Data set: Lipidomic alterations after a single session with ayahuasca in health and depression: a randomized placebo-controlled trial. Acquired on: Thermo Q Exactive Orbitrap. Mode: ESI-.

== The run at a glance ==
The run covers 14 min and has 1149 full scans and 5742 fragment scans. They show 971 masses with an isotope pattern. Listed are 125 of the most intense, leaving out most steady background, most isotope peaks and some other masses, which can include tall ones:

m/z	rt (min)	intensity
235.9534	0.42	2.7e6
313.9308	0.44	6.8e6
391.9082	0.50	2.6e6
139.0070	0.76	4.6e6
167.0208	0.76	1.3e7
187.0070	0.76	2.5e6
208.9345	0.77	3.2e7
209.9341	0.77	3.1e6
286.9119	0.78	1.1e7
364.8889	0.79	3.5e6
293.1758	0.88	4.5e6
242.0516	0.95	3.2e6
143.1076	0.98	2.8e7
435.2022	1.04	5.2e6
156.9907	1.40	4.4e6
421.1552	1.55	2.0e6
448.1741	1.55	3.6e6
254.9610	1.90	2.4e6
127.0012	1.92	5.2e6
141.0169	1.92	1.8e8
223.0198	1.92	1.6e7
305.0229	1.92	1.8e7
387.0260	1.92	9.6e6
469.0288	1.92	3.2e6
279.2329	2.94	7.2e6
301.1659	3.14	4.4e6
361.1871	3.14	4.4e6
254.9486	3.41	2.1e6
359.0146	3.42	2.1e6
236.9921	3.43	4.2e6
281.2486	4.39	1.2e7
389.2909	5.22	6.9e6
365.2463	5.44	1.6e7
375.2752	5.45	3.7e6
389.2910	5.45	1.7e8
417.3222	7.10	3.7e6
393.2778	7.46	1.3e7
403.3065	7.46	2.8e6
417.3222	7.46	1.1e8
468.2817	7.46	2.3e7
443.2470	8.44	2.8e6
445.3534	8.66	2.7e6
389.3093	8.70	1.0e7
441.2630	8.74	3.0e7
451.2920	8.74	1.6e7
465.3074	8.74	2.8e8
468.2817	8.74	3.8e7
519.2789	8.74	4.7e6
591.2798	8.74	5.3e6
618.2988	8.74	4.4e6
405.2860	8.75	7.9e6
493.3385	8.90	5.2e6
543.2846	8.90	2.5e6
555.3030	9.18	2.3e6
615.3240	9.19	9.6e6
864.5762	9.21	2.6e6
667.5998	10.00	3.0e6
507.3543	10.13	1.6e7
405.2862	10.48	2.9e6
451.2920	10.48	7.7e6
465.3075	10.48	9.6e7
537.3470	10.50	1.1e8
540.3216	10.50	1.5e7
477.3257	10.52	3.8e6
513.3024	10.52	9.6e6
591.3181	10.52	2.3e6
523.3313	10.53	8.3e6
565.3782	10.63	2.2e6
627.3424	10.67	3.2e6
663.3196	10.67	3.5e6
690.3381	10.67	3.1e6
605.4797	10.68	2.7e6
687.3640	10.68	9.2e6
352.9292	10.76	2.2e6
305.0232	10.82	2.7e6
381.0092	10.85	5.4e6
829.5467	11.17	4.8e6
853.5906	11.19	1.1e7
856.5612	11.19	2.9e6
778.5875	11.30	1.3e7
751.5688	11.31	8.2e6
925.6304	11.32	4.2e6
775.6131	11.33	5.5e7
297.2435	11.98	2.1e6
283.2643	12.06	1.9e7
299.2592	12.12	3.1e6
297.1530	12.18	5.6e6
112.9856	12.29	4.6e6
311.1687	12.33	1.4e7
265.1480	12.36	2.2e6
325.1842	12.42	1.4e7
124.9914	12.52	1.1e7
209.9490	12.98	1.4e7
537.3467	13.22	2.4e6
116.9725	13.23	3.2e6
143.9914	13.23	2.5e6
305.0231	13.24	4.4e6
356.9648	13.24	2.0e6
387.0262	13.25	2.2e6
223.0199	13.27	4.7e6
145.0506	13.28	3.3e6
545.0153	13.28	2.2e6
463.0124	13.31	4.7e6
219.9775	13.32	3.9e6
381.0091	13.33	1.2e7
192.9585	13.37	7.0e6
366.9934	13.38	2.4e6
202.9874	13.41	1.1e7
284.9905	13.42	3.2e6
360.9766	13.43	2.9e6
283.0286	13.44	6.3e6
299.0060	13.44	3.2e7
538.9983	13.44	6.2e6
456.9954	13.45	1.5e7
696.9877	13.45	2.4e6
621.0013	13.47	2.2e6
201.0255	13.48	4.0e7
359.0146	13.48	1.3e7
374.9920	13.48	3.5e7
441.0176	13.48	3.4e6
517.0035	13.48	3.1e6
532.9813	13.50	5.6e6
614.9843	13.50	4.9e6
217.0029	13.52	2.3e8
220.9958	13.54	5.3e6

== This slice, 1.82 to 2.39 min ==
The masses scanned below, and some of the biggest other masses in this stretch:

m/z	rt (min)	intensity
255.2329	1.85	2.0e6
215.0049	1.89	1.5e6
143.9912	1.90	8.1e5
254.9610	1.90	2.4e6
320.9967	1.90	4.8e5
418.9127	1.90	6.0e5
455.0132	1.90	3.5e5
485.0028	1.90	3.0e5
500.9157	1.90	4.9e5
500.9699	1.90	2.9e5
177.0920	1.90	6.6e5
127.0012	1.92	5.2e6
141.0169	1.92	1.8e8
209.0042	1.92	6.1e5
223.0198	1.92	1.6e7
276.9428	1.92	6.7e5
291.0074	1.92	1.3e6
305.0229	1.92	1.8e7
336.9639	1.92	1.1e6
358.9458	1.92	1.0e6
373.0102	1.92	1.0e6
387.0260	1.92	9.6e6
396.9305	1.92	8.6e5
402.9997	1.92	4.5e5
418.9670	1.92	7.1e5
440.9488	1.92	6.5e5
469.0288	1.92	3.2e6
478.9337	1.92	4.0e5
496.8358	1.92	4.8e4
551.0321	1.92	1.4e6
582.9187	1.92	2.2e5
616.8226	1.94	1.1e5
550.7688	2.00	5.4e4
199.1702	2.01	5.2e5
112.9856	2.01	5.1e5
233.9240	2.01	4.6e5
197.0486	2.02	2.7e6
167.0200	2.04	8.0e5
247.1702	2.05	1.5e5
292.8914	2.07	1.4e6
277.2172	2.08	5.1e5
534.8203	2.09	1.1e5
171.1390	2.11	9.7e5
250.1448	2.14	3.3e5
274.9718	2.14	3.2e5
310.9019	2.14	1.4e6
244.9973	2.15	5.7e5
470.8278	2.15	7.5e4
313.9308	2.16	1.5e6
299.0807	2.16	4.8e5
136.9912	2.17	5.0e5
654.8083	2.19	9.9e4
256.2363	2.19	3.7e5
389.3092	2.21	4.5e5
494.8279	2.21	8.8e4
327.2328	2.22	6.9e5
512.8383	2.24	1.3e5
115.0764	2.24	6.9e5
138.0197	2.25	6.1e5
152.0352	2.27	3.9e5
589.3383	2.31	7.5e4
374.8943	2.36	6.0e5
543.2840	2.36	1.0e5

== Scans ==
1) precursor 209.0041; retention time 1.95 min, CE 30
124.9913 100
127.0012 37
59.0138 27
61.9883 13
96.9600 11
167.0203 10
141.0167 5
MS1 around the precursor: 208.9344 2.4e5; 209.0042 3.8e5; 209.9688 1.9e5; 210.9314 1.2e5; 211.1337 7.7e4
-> Probably not a sample metabolite as such: salt cluster ion, C5H7O6Na2-. Confidence 0.97.

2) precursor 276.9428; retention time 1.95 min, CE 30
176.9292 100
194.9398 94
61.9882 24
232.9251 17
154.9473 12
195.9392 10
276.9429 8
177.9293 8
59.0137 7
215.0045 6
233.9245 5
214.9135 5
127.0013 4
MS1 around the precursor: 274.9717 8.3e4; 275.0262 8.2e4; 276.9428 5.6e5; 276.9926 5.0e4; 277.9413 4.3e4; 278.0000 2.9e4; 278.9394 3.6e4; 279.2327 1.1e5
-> Reads as inorganic or metal-containing ion. Confidence 0.80.

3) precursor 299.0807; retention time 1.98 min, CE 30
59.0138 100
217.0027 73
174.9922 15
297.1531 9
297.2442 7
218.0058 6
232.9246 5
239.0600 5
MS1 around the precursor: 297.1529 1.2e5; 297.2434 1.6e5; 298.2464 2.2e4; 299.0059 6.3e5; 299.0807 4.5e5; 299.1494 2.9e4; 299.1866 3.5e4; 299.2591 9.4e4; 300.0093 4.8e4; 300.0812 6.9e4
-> Ranked ion formulas (unconfirmed): C10H19O8S-, score 0.85. Assuming C10H19O8S-: fragment formulas: 239.0600 C8H15O6S-, 217.0027 C4H9O8S-, 174.9922 C2H7O7S-, 59.0138 C2H3O2-. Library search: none. The spectrum may be mixed.

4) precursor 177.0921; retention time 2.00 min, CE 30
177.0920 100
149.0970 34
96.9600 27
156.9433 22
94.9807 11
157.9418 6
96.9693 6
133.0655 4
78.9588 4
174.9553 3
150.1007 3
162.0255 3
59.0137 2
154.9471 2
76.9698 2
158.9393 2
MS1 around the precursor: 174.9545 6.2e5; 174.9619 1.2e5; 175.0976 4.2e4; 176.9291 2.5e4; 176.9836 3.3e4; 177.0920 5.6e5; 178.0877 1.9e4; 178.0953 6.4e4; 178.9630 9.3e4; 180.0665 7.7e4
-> Likely formula C11H14O2 ([M-H]-, ion C11H13O2-).

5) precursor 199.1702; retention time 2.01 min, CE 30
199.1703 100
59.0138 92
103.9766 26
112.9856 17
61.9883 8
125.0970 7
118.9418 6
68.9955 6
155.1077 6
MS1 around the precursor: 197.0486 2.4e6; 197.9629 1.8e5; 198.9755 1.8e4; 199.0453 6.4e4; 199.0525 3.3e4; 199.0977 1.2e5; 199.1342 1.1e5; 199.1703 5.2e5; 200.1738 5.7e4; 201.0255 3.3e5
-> Likely formula C12H24O2 ([M-H]-, ion C12H23O2-). Confidence 0.73.
Annotated peaks: 59.0138 C2H3O2- | 125.0970 C8H13O- loss of C4H10O | 155.1077 C9H15O2- loss of C3H8 | 199.1703 C12H23O2- precursor

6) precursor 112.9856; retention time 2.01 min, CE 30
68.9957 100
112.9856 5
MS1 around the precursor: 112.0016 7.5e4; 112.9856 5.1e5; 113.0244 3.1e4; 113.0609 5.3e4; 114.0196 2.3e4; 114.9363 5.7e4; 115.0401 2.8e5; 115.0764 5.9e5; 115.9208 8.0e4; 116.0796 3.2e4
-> Likely Trifluoroacetic acid, O=C(O)C(F)(F)F (C2HF3O2, [M-H]-). Confidence 0.77. Class: Carboxylic acids and derivatives. A better scan would help confirm this.
Annotated peaks: 68.9957 CF3- loss of CO2 | 112.9856 C2F3O2- precursor
Structure candidates for C2HF3O2 [M-H]-, most likely first: 0.77 Trifluoroacetic acid, O=C(O)C(F)(F)F | 0.23 not listed

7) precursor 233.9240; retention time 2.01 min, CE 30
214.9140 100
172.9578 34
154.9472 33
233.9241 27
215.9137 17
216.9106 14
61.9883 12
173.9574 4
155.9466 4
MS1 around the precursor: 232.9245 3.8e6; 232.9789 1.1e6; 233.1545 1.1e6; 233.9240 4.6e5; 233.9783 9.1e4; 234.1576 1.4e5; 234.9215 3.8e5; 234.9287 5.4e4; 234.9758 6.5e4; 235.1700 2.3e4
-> Reads as inorganic or metal-containing ion. Confidence 0.80. The spectrum may be mixed.

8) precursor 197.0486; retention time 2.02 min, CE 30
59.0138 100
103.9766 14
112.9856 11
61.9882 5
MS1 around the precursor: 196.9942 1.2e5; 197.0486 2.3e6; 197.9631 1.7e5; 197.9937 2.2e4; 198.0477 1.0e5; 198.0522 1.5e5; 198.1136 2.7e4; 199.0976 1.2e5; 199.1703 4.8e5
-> Fragments with one fitting formula: 59.0138 C2H3O2-. Ranked ion formulas (unconfirmed): C6H13O5S-, score 0.71. The first would be C6H14O5S as [M-H]-. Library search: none.

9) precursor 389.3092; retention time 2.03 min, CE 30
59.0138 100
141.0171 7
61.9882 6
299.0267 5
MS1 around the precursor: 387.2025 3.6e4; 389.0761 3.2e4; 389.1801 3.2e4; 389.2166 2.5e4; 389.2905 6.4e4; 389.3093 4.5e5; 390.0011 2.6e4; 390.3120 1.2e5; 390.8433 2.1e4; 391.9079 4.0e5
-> Fragments with one fitting formula: 59.0138 C2H3O2-. Ranked ion formulas (unconfirmed): C22H45O3S-, score 0.15. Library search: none.

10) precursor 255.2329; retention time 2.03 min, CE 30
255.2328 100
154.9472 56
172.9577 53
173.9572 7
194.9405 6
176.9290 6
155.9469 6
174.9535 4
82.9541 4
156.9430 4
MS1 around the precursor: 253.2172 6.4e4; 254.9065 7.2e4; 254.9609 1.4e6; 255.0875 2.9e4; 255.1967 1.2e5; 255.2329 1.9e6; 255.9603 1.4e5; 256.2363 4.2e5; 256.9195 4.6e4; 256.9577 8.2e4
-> Composition C16H31O2-; not identified further. Much of the strong signal is not assigned to this ion.

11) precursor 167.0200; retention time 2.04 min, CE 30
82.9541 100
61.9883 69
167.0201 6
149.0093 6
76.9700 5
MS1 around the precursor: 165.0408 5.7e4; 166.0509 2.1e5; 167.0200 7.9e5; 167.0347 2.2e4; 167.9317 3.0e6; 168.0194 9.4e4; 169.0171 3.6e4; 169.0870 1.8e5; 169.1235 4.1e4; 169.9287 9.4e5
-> Probably not a sample metabolite as such: magnesium adduct ion, MgC3H10NO3Cl-. Confidence 0.72.

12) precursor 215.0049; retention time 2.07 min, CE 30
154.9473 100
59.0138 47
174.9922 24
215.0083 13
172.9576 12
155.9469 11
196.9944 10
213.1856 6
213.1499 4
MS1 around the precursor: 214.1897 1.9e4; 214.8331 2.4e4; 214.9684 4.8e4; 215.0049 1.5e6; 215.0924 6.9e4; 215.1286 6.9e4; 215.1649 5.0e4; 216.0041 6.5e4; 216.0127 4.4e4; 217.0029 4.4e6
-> Losses from the precursor: C3H6 to 172.9576. Ranked ion formulas (unconfirmed): C5H11O5S2-, score 0.53. The first would be C5H12O5S2 as [M-H]-. Assuming C5H11O5S2-: assigned ions: 196.9944 C5H9O4S2-, 172.9576 C2H5O5S2-, 154.9473 C2H3O4S2-, 59.0138 C2H3O2-. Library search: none.

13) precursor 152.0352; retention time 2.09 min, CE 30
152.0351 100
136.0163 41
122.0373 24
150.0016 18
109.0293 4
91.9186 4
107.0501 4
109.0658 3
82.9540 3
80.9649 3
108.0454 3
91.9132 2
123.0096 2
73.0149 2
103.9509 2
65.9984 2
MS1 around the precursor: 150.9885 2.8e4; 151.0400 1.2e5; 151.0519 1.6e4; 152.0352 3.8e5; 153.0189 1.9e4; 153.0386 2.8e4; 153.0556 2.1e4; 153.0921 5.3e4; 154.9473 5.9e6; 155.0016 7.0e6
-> [M-H]- of C7H7NO3; a weak lead is 4-methyl-2-nitrophenol, Cc1ccc(O)c([N+](=O)[O-])c1 or something close to it. Confidence 0.65.
Annotated peaks: 65.9984 C3NO- loss of C4H6O2 | 108.0454 C6H6NO- loss of CO2 | 109.0293 C6H5O2- loss of HNCO | 136.0163 C7H4O3-• | 152.0351 C7H6NO3- precursor
Structure candidates for C7H7NO3 [M-H]-, most likely first: 0.44 4-methyl-2-nitrophenol, Cc1ccc(O)c([N+](=O)[O-])c1 | 0.10 4-nitro-m-cresol, Cc1cc(O)ccc1[N+](=O)[O-] | 0.04 2-methyl-4-nitrophenol, Cc1cc([N+](=O)[O-])ccc1O | 0.42 not listed

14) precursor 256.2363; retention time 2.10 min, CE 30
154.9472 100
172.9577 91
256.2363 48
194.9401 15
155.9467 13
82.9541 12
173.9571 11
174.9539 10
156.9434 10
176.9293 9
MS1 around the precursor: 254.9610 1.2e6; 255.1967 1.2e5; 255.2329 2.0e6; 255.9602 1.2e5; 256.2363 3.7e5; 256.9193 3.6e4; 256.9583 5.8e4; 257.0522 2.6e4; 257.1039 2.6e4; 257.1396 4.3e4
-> Composition C16H31O2-; not identified further. The selected precursor is its M+1 isotope peak.

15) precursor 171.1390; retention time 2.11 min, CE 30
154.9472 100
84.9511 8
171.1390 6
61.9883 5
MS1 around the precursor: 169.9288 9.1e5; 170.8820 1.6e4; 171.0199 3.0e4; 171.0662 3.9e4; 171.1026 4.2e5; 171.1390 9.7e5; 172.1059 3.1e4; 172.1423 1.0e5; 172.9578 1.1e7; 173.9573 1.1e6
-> Likely formula C10H20O2 ([M-H]-, ion C10H19O2-). Much of the strong signal is not assigned to this ion.

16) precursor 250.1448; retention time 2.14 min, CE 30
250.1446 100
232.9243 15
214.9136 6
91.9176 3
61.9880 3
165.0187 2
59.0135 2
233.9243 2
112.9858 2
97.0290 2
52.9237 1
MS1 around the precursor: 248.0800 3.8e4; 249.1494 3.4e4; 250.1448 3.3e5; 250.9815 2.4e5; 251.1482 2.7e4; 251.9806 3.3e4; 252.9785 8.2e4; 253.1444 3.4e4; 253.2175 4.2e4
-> Fragments with one fitting formula: 97.0290 C5H5O2-, 59.0135 C2H3O2-. No confident formula. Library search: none.

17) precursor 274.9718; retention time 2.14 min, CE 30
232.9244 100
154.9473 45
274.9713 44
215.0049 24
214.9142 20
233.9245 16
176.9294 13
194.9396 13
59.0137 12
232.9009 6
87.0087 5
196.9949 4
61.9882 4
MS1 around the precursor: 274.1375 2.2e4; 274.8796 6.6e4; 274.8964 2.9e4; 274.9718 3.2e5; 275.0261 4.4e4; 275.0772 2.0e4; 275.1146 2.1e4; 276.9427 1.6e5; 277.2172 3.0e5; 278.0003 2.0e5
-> Reads as inorganic or metal-containing ion. Confidence 0.80.

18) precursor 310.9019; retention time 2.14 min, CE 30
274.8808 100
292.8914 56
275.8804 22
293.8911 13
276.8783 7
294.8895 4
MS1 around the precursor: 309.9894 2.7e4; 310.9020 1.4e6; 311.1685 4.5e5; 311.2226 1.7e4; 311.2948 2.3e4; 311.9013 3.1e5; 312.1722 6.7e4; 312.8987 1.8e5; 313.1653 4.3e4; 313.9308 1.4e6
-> Reads as inorganic or metal-containing ion. Confidence 0.80.

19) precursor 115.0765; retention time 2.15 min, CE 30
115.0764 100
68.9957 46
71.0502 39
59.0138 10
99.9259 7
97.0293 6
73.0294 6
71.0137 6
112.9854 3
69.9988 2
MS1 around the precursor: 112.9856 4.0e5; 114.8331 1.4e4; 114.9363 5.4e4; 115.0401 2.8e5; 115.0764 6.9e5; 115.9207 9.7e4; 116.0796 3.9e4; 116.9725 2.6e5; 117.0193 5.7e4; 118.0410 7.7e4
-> Likely formula C6H12O2 ([M-H]-, ion C6H11O2-). Confidence 1.00. Class: Fatty Acyls.
Annotated peaks: 59.0138 C2H3O2- loss of C4H8 | 71.0137 C3H3O2- loss of C3H8 | 71.0502 C4H7O- loss of C2H4O | 73.0294 C3H5O2- loss of C3H6 | 115.0764 C6H11O2- precursor
Structure candidates for C6H12O2 [M-H]-, most likely first: 0.46 hexanoate, CCCCCC(=O)O | 0.05 2-ethylbutyric acid, CCC(CC)C(=O)O | 0.05 2-Methylvaleric Acid, CCCC(C)C(=O)O | 0.05 2,3-dimethylbutyric acid, CC(C)C(C)C(=O)O | 0.04 4-Methylvaleric acid, CC(C)CCC(=O)O | 0.35 not listed

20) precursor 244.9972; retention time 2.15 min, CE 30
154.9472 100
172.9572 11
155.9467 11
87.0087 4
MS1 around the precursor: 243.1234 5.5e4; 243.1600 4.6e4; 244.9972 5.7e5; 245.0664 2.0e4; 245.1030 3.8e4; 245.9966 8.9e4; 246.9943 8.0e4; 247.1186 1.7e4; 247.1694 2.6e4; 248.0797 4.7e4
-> Reads as inorganic or metal-containing ion. Confidence 0.80.

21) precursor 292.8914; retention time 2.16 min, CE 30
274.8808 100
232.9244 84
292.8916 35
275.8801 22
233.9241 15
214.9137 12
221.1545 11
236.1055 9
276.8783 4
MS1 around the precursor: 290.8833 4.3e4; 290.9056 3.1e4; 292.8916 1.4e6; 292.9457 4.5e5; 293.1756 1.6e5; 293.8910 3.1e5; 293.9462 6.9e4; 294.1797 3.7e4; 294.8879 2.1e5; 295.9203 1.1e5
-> Reads as inorganic or metal-containing ion. Confidence 0.80.

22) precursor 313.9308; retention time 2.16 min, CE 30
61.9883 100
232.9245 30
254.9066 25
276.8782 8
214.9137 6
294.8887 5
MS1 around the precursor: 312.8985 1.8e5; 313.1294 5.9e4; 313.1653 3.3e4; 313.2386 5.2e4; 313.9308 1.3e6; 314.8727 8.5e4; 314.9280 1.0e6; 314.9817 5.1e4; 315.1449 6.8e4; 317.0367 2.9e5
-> Reads as inorganic or metal-containing ion. Confidence 0.80.

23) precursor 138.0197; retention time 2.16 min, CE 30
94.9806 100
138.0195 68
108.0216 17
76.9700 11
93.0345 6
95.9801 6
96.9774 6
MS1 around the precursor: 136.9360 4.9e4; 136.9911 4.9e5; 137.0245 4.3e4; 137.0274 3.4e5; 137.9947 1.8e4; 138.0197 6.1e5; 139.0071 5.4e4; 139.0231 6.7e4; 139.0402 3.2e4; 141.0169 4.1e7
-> Composition C6H4NO3-; not identified further. Much of the strong signal is not assigned to this ion.

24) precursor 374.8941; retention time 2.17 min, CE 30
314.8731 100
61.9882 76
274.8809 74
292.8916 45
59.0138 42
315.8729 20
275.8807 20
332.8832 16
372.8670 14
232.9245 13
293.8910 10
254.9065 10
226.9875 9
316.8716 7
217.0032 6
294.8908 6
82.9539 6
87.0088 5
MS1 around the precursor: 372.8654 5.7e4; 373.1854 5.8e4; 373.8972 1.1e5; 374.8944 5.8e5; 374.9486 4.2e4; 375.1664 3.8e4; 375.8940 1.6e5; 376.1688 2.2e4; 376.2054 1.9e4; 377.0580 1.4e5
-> Reads as inorganic or metal-containing ion. Confidence 0.80.

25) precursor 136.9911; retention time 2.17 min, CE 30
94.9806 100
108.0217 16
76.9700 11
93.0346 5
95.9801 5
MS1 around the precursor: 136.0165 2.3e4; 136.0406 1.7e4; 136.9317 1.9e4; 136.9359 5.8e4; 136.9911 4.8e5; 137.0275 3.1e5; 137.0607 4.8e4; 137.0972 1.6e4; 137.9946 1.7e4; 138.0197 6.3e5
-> Reads as inorganic or metal-containing ion. Confidence 0.80. The spectrum may be mixed.

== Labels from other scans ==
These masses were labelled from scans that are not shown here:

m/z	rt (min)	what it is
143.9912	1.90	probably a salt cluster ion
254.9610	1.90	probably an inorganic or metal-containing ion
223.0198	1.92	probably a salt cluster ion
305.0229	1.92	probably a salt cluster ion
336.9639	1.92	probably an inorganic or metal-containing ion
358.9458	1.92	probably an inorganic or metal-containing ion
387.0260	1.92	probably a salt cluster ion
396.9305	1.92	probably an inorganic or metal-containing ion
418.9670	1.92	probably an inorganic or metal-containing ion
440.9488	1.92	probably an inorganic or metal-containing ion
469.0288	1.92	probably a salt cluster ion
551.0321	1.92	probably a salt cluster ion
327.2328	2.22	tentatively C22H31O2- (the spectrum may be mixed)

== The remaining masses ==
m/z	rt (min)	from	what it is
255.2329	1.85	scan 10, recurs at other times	probably C16H31O2- (the spectrum may be mixed) (perhaps background, or a peak's tail)
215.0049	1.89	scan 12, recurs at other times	not assigned (perhaps background, or a peak's tail)
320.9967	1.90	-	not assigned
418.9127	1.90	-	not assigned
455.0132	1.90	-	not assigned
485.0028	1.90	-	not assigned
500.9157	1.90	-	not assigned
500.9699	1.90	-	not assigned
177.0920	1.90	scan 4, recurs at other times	probably C11H14O2 [M-H]- (perhaps background, or a peak's tail)
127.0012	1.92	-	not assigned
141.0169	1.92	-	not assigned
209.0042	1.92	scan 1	probably a salt cluster ion
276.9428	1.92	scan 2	probably an inorganic or metal-containing ion
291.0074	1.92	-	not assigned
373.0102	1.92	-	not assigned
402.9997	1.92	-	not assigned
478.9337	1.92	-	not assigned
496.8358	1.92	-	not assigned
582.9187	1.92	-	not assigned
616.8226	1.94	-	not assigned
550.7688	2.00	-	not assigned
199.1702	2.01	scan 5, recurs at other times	probably C12H24O2 [M-H]- (perhaps background, or a peak's tail)
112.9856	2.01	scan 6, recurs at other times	likely Trifluoroacetic acid, C2HF3O2 [M-H]-, usually a lab contaminant (perhaps background, or a peak's tail)
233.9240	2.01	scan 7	probably an inorganic or metal-containing ion
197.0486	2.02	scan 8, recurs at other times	not assigned (perhaps background, or a peak's tail)
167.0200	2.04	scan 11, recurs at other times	probably a magnesium adduct ion (perhaps background, or a peak's tail)
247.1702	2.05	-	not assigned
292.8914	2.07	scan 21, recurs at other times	probably an inorganic or metal-containing ion (perhaps background, or a peak's tail)
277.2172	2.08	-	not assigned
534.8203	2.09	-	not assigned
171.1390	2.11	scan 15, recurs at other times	probably C10H20O2 [M-H]- (the spectrum may be mixed) (perhaps background, or a peak's tail)
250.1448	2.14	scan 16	not assigned
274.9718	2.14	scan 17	probably an inorganic or metal-containing ion
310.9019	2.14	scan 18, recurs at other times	probably an inorganic or metal-containing ion (perhaps background, or a peak's tail)
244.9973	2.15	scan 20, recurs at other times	probably an inorganic or metal-containing ion (perhaps background, or a peak's tail)
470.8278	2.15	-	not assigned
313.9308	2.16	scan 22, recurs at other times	probably an inorganic or metal-containing ion (perhaps background, or a peak's tail)
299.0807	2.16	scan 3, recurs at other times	not assigned (perhaps background, or a peak's tail)
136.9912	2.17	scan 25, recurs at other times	probably an inorganic or metal-containing ion (perhaps background, or a peak's tail)
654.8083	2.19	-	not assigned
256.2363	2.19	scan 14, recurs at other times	perhaps an isotope peak of C16H31O2- (perhaps background, or a peak's tail)
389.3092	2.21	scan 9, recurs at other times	not assigned (perhaps background, or a peak's tail)
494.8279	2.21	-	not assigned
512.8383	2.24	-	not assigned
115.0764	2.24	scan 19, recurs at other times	probably C6H12O2 [M-H]- (perhaps background, or a peak's tail)
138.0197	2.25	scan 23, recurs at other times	probably C6H4NO3- (the spectrum may be mixed) (perhaps background, or a peak's tail)
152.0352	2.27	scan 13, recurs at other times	tentatively 4-methyl-2-nitrophenol or an isomer, C7H7NO3 [M-H]- (perhaps background, or a peak's tail)
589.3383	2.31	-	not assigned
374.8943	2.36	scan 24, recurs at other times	probably an inorganic or metal-containing ion (perhaps background, or a peak's tail)
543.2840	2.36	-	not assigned